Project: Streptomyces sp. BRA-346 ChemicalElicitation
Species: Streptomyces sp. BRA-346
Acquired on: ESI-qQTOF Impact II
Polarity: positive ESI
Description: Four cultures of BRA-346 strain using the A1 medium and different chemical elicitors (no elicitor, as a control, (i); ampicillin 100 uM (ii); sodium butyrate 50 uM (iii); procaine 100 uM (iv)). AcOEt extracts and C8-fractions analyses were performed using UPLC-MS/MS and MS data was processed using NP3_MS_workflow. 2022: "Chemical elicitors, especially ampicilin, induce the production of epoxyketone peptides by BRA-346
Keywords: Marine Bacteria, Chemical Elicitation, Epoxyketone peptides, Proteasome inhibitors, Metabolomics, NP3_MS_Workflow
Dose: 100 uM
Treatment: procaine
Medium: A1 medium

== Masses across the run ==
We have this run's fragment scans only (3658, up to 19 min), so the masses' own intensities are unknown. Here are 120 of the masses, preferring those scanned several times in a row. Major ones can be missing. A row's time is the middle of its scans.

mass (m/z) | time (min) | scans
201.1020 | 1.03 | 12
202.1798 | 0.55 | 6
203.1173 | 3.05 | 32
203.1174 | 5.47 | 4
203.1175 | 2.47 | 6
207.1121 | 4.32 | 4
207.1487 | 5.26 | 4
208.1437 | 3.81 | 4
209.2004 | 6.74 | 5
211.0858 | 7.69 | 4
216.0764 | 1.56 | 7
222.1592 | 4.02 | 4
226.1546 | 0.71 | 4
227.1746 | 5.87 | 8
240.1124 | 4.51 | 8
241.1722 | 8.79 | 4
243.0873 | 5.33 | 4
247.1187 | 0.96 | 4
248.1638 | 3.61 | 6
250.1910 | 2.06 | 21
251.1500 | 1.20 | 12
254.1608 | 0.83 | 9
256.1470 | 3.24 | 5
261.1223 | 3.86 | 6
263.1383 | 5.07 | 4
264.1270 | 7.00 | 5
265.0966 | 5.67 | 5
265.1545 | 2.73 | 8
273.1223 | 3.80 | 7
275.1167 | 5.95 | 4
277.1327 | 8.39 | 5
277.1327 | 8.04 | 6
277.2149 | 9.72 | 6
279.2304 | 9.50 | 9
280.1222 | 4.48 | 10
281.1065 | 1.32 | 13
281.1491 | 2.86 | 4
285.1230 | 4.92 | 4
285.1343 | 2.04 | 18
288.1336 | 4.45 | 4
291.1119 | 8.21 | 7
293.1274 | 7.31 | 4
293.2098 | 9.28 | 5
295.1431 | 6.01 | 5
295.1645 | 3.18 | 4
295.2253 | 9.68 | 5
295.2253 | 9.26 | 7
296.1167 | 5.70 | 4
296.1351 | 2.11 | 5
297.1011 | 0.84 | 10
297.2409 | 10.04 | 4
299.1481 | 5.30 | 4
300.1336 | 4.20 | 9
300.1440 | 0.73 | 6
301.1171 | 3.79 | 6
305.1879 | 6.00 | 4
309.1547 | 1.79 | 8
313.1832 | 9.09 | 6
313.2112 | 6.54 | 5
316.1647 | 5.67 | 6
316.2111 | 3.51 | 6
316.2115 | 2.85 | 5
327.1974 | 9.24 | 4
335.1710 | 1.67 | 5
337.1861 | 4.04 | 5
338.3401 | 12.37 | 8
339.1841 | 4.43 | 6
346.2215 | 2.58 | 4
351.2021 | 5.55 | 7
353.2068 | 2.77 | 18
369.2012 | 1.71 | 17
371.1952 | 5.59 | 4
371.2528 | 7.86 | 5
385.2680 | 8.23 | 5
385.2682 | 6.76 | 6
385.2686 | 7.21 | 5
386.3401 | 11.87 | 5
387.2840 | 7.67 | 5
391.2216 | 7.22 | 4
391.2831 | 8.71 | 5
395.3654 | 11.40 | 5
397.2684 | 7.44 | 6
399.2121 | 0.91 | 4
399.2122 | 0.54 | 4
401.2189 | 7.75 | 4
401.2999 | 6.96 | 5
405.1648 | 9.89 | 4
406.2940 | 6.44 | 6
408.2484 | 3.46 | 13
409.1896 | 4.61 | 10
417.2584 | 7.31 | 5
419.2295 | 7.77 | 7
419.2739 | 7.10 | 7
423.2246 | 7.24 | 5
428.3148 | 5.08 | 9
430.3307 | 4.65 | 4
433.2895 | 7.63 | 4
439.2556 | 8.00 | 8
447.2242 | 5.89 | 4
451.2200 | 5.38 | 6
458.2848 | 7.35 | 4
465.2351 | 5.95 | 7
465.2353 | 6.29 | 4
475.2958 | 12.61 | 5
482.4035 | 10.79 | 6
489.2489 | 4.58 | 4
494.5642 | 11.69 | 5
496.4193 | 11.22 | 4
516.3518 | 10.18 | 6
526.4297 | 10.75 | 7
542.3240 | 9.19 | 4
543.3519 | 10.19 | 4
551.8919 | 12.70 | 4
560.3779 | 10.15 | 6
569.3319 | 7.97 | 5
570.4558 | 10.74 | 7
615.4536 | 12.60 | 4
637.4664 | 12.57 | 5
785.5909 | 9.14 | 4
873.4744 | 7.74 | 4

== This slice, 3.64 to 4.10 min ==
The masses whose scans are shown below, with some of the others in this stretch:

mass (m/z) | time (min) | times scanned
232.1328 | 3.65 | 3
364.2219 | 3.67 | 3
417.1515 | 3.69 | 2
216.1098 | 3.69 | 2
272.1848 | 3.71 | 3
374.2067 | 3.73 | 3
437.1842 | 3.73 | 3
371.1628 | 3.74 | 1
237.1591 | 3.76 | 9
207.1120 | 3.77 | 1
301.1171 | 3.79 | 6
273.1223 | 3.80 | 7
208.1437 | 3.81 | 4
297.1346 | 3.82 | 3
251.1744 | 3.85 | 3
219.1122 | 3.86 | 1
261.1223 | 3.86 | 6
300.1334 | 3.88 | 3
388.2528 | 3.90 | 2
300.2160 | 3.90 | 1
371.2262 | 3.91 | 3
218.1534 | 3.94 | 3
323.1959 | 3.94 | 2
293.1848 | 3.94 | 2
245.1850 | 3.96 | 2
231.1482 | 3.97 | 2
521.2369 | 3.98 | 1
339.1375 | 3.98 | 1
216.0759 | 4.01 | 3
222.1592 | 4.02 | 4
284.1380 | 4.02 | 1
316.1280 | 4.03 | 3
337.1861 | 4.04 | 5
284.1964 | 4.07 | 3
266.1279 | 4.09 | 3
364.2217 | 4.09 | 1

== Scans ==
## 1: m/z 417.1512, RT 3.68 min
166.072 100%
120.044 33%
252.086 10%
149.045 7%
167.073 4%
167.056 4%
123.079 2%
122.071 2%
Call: Tentative composition C18H21N6O6+. Class: Purine nucleosides.
Assigned peaks: 120.044 = C7H6NO+; 166.072 = C6H8N5O+; 167.056 = C6H7N4O2+

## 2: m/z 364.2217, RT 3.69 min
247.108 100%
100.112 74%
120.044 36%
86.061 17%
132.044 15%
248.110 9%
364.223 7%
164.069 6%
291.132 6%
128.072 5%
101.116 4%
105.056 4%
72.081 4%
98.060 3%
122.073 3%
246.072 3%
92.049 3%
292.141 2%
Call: C19H30N3O4+; most likely C19H29N3O4 as [M+H]+. No structure assigned. Class: Benzene and substituted derivatives.
Assigned peaks: 86.061 = C4H8NO+; 100.112 = C6H14N+; 120.044 = C7H6NO+; 132.044 = C8H6NO+; 164.069 = C9H10NO2+; 247.108 = C13H15N2O3+; 291.132 = C15H19N2O4+ (C4H11N lost); 364.223 = C19H30N3O4+ (precursor)

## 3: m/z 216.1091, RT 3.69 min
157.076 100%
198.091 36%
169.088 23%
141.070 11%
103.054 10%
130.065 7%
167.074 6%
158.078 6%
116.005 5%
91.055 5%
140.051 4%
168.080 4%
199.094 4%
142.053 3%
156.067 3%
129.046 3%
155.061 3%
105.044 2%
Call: By mass alone: 103.054 C8H7+.

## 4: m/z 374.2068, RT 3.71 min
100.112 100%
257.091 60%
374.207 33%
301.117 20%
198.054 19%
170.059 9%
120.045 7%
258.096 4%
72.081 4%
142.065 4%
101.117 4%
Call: C20H28N3O4+; most likely C20H27N3O4 as [M+H]+. No structure assigned.
Assigned peaks: 72.081 = C4H10N+; 100.112 = C6H14N+; 120.045 = C7H6NO+; 170.059 = C11H8NO+; 198.054 = C12H8NO2+; 257.091 = C14H13N2O3+; 301.117 = C16H17N2O4+ (C4H11N lost); 374.207 = C20H28N3O4+ (precursor)

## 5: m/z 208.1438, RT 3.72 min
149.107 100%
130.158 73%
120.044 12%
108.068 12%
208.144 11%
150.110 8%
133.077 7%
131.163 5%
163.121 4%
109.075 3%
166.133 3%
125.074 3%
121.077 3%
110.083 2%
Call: C11H18N3O+; most likely C11H17N3O as [M+H]+. No structure assigned.
Assigned peaks: 108.068 = C6H8N2+•; 120.044 = C7H6NO+ (C4H12N2 lost); 133.077 = C8H9N2+ (C3H9NO lost); 149.107 = C9H13N2+ (C2H5NO lost); 163.121 = C10H15N2+ (CH3NO lost); 208.144 = C11H18N3O+ (precursor)

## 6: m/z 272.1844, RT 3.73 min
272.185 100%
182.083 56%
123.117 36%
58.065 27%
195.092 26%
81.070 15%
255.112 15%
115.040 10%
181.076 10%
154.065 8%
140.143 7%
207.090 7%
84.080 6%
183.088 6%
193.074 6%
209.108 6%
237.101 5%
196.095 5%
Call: C14H26NO4+; most likely C14H25NO4 as [M+H]+. No structure assigned.

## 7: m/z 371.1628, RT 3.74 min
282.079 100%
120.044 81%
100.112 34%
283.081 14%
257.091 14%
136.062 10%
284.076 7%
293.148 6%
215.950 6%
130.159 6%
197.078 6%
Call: By mass alone: 130.159 C8H20N+, 100.112 C6H14N+.

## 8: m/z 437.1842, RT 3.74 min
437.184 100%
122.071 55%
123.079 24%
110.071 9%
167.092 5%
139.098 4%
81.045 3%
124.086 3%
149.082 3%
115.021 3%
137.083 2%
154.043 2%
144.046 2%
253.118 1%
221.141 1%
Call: By mass alone: 81.045 C4H5N2+. Candidate ion formulas, none certain: C20H29N4O5S+ 0.09.

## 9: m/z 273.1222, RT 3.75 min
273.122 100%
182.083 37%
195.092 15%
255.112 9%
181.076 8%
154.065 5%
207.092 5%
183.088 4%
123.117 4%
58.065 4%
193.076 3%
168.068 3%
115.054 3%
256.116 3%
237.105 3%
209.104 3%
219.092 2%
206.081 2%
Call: C15H17N2O3+; most likely C15H16N2O3 as [M+H]+. No structure assigned.
Candidates for C15H16N2O3 [M+H]+, with the chance of each: 4-(9H-Pyrido[3,4-b]indol-1-yl)-1,2,4-butanetriol, OCC(O)CC(O)c1nccc2c1[nH]c1ccccc12, p=0.19; OCC(O)C(O)Cc1nccc2c1[nH]c1ccccc12 (in silico), p=0.12; none of these, p=0.69
Assigned peaks: 58.065 = C3H8N+; 115.054 = C9H7+; 154.065 = C11H8N+; 181.076 = C12H9N2+ (C3H8O3 lost); 182.083 = C12H10N2+•; 193.076 = C13H9N2+; 195.092 = C13H11N2+ (C2H6O3 lost); 206.081 = C11H12NO3+ (C4H5N lost); 207.092 = C14H11N2+; 219.092 = C15H11N2+ (3 H2O lost); 255.112 = C15H15N2O2+ (H2O lost); 273.122 = C15H17N2O3+ (precursor)

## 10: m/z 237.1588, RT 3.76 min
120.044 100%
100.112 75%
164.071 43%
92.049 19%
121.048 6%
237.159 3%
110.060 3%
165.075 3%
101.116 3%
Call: Procaine, C13H20N2O2, [M+H]+, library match (level 2). SMILES CCN(CC)CCOC(=O)c1ccc(N)cc1 No standard was run, so an isomer is possible. Class: Benzenoids > Benzene and substituted derivatives.
Assigned peaks: 92.049 = C6H6N+; 100.112 = C6H14N+; 120.044 = C7H6NO+ from *C(=O)c1ccc(N)cc1; 164.071 = C9H10NO2+ from *CCOC(=O)c1ccc(N)cc1; 237.159 = C13H21N2O2+ (precursor)

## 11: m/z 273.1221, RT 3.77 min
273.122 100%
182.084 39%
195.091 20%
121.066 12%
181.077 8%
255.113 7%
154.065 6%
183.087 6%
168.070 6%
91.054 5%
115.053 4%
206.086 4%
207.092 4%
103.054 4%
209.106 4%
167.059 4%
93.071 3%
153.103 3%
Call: C15H17N2O3+; most likely C15H16N2O3 as [M+H]+. No structure assigned.
Candidates for C15H16N2O3 [M+H]+, with the chance of each: 4-(9H-Pyrido[3,4-b]indol-1-yl)-1,2,4-butanetriol, OCC(O)CC(O)c1nccc2c1[nH]c1ccccc12, p=0.19; OCC(O)C(O)Cc1nccc2c1[nH]c1ccccc12 (in silico), p=0.12; none of these, p=0.69
Assigned peaks: 91.054 = C7H7+; 93.071 = C7H9+; 103.054 = C8H7+; 115.053 = C9H7+; 121.066 = C8H9O+; 154.065 = C11H8N+; 167.059 = C11H7N2+; 181.077 = C12H9N2+ (C3H8O3 lost); 182.084 = C12H10N2+•; 195.091 = C13H11N2+ (C2H6O3 lost); 207.092 = C14H11N2+; 209.106 = C14H13N2+ (CH2O2 + H2O lost); 255.113 = C15H15N2O2+ (H2O lost); 273.122 = C15H17N2O3+ (precursor)

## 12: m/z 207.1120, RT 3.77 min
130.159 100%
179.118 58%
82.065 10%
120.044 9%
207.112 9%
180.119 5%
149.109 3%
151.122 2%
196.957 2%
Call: Tentative composition C11H15N2O2+. Much of the strong signal is not assigned to this ion.

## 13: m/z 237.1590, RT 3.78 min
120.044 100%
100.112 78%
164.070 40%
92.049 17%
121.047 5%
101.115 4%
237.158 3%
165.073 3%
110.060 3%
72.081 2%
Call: Putatively Procaine (C13H20N2O2, [M+H]+): N(CC)(CC)CCOC(=O)c1ccc(N)cc1. Class: Benzene and substituted derivatives.
Assigned peaks: 72.081 = C4H10N+ from *N(CC)CC; 92.049 = C6H6N+; 100.112 = C6H14N+; 120.044 = C7H6NO+ from *C(=O)c1ccc(N)cc1; 164.070 = C9H10NO2+ from *CCOC(=O)c1ccc(N)cc1; 237.158 = C13H21N2O2+ (precursor)

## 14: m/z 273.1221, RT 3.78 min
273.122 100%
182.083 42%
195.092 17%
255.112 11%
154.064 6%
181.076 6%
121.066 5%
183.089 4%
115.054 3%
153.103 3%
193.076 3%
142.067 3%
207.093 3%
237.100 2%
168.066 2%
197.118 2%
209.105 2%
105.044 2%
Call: C15H17N2O3+; most likely C15H16N2O3 as [M+H]+. No structure assigned.
Candidates for C15H16N2O3 [M+H]+, with the chance of each: 4-(9H-Pyrido[3,4-b]indol-1-yl)-1,2,4-butanetriol, OCC(O)CC(O)c1nccc2c1[nH]c1ccccc12, p=0.19; OCC(O)C(O)Cc1nccc2c1[nH]c1ccccc12 (in silico), p=0.12; none of these, p=0.69
Assigned peaks: 105.044 = C6H5N2+; 115.054 = C9H7+; 154.064 = C11H8N+; 168.066 = C8H10NO3+; 181.076 = C12H9N2+ (C3H8O3 lost); 182.083 = C12H10N2+•; 193.076 = C13H9N2+; 195.092 = C13H11N2+ (C2H6O3 lost); 209.105 = C14H13N2+ (CH2O2 + H2O lost); 237.100 = C15H13N2O+ (2 H2O lost); 255.112 = C15H15N2O2+ (H2O lost); 273.122 = C15H17N2O3+ (precursor)

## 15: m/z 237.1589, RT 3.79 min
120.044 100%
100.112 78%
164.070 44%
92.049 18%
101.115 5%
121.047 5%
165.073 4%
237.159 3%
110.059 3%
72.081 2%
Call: Putatively Procaine (C13H20N2O2, [M+H]+): Nc1ccc(C(=O)OCCN(CC)CC)cc1. Class: Benzene and substituted derivatives.
Assigned peaks: 72.081 = C4H10N+ from *N(CC)CC; 92.049 = C6H6N+; 100.112 = C6H14N+; 120.044 = C7H6NO+ from *C(=O)c1ccc(N)cc1; 164.070 = C9H10NO2+ from *CCOC(=O)c1ccc(N)cc1; 237.159 = C13H21N2O2+ (precursor)

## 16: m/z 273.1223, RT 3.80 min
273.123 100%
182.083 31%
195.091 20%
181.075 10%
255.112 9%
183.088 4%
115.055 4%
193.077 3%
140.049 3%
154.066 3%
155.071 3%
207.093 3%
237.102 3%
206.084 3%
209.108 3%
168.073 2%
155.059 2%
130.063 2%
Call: C15H17N2O3+; most likely C15H16N2O3 as [M+H]+. No structure assigned.
Candidates for C15H16N2O3 [M+H]+, with the chance of each: 4-(9H-Pyrido[3,4-b]indol-1-yl)-1,2,4-butanetriol, OCC(O)CC(O)c1nccc2c1[nH]c1ccccc12, p=0.19; OCC(O)C(O)Cc1nccc2c1[nH]c1ccccc12 (in silico), p=0.12; none of these, p=0.69
Assigned peaks: 140.049 = C10H6N+; 154.066 = C11H8N+; 155.059 = C10H7N2+; 155.071 = C8H11O3+; 181.075 = C12H9N2+ (C3H8O3 lost); 182.083 = C12H10N2+•; 193.077 = C13H9N2+; 195.091 = C13H11N2+ (C2H6O3 lost); 209.108 = C14H13N2+ (CH2O2 + H2O lost); 237.102 = C15H13N2O+ (2 H2O lost); 255.112 = C15H15N2O2+ (H2O lost); 273.123 = C15H17N2O3+ (precursor)

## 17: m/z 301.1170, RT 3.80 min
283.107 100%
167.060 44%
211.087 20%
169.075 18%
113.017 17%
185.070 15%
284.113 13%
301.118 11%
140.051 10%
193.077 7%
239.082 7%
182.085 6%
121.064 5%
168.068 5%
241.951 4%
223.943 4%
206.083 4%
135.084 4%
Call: Composition C16H17N2O4+; not identified further. Class: Harmala alkaloids.
Assigned peaks: 121.064 = C8H9O+; 167.060 = C11H7N2+; 169.075 = C11H9N2+; 185.070 = C11H9N2O+; 193.077 = C13H9N2+; 211.087 = C13H11N2O+ (C3H6O3 lost); 239.082 = C14H11N2O2+ (C2H6O2 lost); 283.107 = C16H15N2O3+ (H2O lost); 284.113 = C16H16N2O3+•; 301.118 = C16H17N2O4+ (precursor)

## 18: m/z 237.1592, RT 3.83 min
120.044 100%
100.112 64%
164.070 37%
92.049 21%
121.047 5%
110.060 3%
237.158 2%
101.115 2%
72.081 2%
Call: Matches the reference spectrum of Procaine. Formula C13H20N2O2, ion [M+H]+, structure O(CCN(CC)CC)C(=O)c1ccc(N)cc1. (Benzenoids / Benzene and substituted derivatives).
Assigned peaks: 72.081 = C4H10N+ from *N(CC)CC; 92.049 = C6H6N+; 100.112 = C6H14N+; 120.044 = C7H6NO+ from *C(=O)c1ccc(N)cc1; 164.070 = C9H10NO2+ from *CCOC(=O)c1ccc(N)cc1; 237.158 = C13H21N2O2+ (precursor)

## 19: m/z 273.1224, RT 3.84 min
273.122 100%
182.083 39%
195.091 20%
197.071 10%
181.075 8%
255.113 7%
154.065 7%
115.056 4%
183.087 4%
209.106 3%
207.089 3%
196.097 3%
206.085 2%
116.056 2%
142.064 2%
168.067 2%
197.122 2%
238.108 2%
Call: C15H17N2O3+; most likely C15H16N2O3 as [M+H]+. No structure assigned.
Candidates for C15H16N2O3 [M+H]+, with the chance of each: 4-(9H-Pyrido[3,4-b]indol-1-yl)-1,2,4-butanetriol, OCC(O)CC(O)c1nccc2c1[nH]c1ccccc12, p=0.19; OCC(O)C(O)Cc1nccc2c1[nH]c1ccccc12 (in silico), p=0.12; none of these, p=0.69
Assigned peaks: 142.064 = C10H8N+; 154.065 = C11H8N+; 181.075 = C12H9N2+ (C3H8O3 lost); 182.083 = C12H10N2+•; 195.091 = C13H11N2+ (C2H6O3 lost); 197.071 = C12H9N2O+ (C3H8O2 lost); 209.106 = C14H13N2+ (CH2O2 + H2O lost); 255.113 = C15H15N2O2+ (H2O lost); 273.122 = C15H17N2O3+ (precursor)

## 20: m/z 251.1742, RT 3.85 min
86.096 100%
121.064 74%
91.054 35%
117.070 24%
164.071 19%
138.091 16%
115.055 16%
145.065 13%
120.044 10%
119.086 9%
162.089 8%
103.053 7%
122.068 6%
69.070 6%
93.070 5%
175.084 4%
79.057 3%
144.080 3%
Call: C14H23N2O2+; most likely C14H22N2O2 as [M+H]+. No structure assigned.
Assigned peaks: 69.070 = C5H9+; 86.096 = C5H12N+; 91.054 = C7H7+; 93.070 = C7H9+; 103.053 = C8H7+; 115.055 = C9H7+; 117.070 = C9H9+; 119.086 = C9H11+; 120.044 = C7H6NO+; 121.064 = C8H9O+; 138.091 = C8H12NO+; 164.071 = C9H10NO2+ (C5H13N lost)

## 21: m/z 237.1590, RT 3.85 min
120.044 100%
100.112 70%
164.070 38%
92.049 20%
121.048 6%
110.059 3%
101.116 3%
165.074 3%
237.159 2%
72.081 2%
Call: [M+H]+, C13H20N2O2, CCN(CC)CCOC(=O)c1ccc(N)cc1, Procaine [level 2] Stereochemistry is not determined. (Benzene and substituted derivatives).
Assigned peaks: 72.081 = C4H10N+ from *N(CC)CC; 92.049 = C6H6N+; 100.112 = C6H14N+; 120.044 = C7H6NO+ from *C(=O)c1ccc(N)cc1; 164.070 = C9H10NO2+ from *CCOC(=O)c1ccc(N)cc1; 237.159 = C13H21N2O2+ (precursor)

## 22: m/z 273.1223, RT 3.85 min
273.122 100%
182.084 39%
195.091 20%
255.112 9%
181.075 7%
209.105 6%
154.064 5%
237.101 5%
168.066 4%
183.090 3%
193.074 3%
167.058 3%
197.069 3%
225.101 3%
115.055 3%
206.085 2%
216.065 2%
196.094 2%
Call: C15H17N2O3+; most likely C15H16N2O3 as [M+H]+. No structure assigned.
Candidates for C15H16N2O3 [M+H]+, with the chance of each: 4-(9H-Pyrido[3,4-b]indol-1-yl)-1,2,4-butanetriol, OCC(O)CC(O)c1nccc2c1[nH]c1ccccc12, p=0.19; OCC(O)C(O)Cc1nccc2c1[nH]c1ccccc12 (in silico), p=0.12; none of these, p=0.69
Assigned peaks: 115.055 = C9H7+; 154.064 = C11H8N+; 168.066 = C8H10NO3+; 181.075 = C12H9N2+ (C3H8O3 lost); 182.084 = C12H10N2+•; 193.074 = C13H9N2+; 195.091 = C13H11N2+ (C2H6O3 lost); 197.069 = C12H9N2O+ (C3H8O2 lost); 209.105 = C14H13N2+ (CH2O2 + H2O lost); 216.065 = C12H10NO3+ (C3H7N lost); 225.101 = C14H13N2O+ (CH4O2 lost); 237.101 = C15H13N2O+ (2 H2O lost); 255.112 = C15H15N2O2+ (H2O lost); 273.122 = C15H17N2O3+ (precursor)

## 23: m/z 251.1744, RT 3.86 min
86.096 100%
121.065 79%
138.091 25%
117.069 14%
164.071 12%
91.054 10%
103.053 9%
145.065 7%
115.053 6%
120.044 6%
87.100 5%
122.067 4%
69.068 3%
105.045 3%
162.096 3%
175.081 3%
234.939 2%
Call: C14H23N2O2+; most likely C14H22N2O2 as [M+H]+. No structure assigned. Class: Carboxylic acids and derivatives.
Assigned peaks: 86.096 = C5H12N+; 91.054 = C7H7+; 103.053 = C8H7+; 115.053 = C9H7+; 117.069 = C9H9+; 120.044 = C7H6NO+; 121.065 = C8H9O+; 138.091 = C8H12NO+; 164.071 = C9H10NO2+ (C5H13N lost)

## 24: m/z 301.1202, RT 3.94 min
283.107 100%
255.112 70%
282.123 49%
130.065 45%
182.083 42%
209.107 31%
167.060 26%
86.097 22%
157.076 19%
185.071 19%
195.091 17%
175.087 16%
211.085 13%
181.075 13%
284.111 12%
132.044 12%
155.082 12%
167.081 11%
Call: By mass alone: 130.065 C9H8N+, 86.097 C5H12N+.

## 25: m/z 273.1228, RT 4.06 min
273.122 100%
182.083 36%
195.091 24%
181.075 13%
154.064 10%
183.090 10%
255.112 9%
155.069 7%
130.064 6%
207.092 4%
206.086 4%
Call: C15H17N2O3+; most likely C15H16N2O3 as [M+H]+. No structure assigned.
Candidates for C15H16N2O3 [M+H]+, with the chance of each: 4-(9H-Pyrido[3,4-b]indol-1-yl)-1,2,4-butanetriol, OCC(O)CC(O)c1nccc2c1[nH]c1ccccc12, p=0.19; OCC(O)C(O)Cc1nccc2c1[nH]c1ccccc12 (in silico), p=0.12; none of these, p=0.69
Assigned peaks: 130.064 = C9H8N+; 154.064 = C11H8N+; 155.069 = C8H11O3+; 181.075 = C12H9N2+ (C3H8O3 lost); 182.083 = C12H10N2+•; 183.090 = C12H11N2+ (C3H6O3 lost); 195.091 = C13H11N2+ (C2H6O3 lost); 207.092 = C14H11N2+; 255.112 = C15H15N2O2+ (H2O lost); 273.122 = C15H17N2O3+ (precursor)

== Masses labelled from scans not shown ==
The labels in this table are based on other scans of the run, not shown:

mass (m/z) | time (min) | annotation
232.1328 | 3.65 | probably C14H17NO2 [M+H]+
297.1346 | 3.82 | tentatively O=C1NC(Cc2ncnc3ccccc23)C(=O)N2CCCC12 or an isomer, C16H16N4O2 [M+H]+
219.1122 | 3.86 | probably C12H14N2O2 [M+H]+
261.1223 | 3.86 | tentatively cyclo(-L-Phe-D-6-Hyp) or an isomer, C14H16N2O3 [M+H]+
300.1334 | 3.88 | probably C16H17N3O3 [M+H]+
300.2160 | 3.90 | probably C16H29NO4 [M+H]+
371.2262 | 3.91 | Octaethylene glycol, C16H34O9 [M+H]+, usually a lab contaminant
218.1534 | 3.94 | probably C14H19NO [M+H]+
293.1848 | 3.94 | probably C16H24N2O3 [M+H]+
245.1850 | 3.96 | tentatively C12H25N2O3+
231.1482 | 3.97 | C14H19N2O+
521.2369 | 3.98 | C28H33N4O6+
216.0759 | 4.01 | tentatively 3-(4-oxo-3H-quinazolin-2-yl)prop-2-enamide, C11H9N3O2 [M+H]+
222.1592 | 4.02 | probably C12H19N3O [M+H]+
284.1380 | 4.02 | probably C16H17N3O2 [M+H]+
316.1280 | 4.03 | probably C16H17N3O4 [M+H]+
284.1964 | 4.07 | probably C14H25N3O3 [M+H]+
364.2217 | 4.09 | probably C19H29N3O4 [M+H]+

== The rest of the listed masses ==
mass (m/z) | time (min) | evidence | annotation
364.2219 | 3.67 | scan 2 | probably C19H29N3O4 [M+H]+
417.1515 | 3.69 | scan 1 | tentatively C18H21N6O6+
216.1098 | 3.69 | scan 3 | unlabelled
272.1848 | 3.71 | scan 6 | probably C14H25NO4 [M+H]+
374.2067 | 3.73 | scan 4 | probably C20H27N3O4 [M+H]+
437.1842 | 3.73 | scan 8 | unlabelled
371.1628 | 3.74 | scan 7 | unlabelled
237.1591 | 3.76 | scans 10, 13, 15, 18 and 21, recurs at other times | putatively Procaine, C13H20N2O2 [M+H]+ (perhaps background, or a peak's tail)
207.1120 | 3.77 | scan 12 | tentatively C11H15N2O2+ (the spectrum may be mixed)
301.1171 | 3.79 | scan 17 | C16H17N2O4+
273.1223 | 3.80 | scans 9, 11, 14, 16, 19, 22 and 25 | probably C15H16N2O3 [M+H]+
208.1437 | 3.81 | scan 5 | probably C11H17N3O [M+H]+
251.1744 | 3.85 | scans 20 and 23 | probably C14H22N2O2 [M+H]+
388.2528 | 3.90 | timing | probably [M+NH4]+ of the molecule that gives 371.2262 (Octaethylene glycol), usually a lab contaminant
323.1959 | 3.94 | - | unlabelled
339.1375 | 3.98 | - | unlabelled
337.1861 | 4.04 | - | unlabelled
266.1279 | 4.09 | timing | probably [M+H-H2O]+ of the molecule that gives 284.1380 (C16H17N3O2)

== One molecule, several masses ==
- At 3.91 min, 2 masses probably come from one molecule, Octaethylene glycol (C16H34O9), usually a lab contaminant: 371.2262 [M+H]+ and 388.2528 [M+NH4]+.
- At 4.02 min, 2 masses probably come from one molecule, C16H17N3O2: 284.1380 [M+H]+ and 266.1279 [M+H-H2O]+.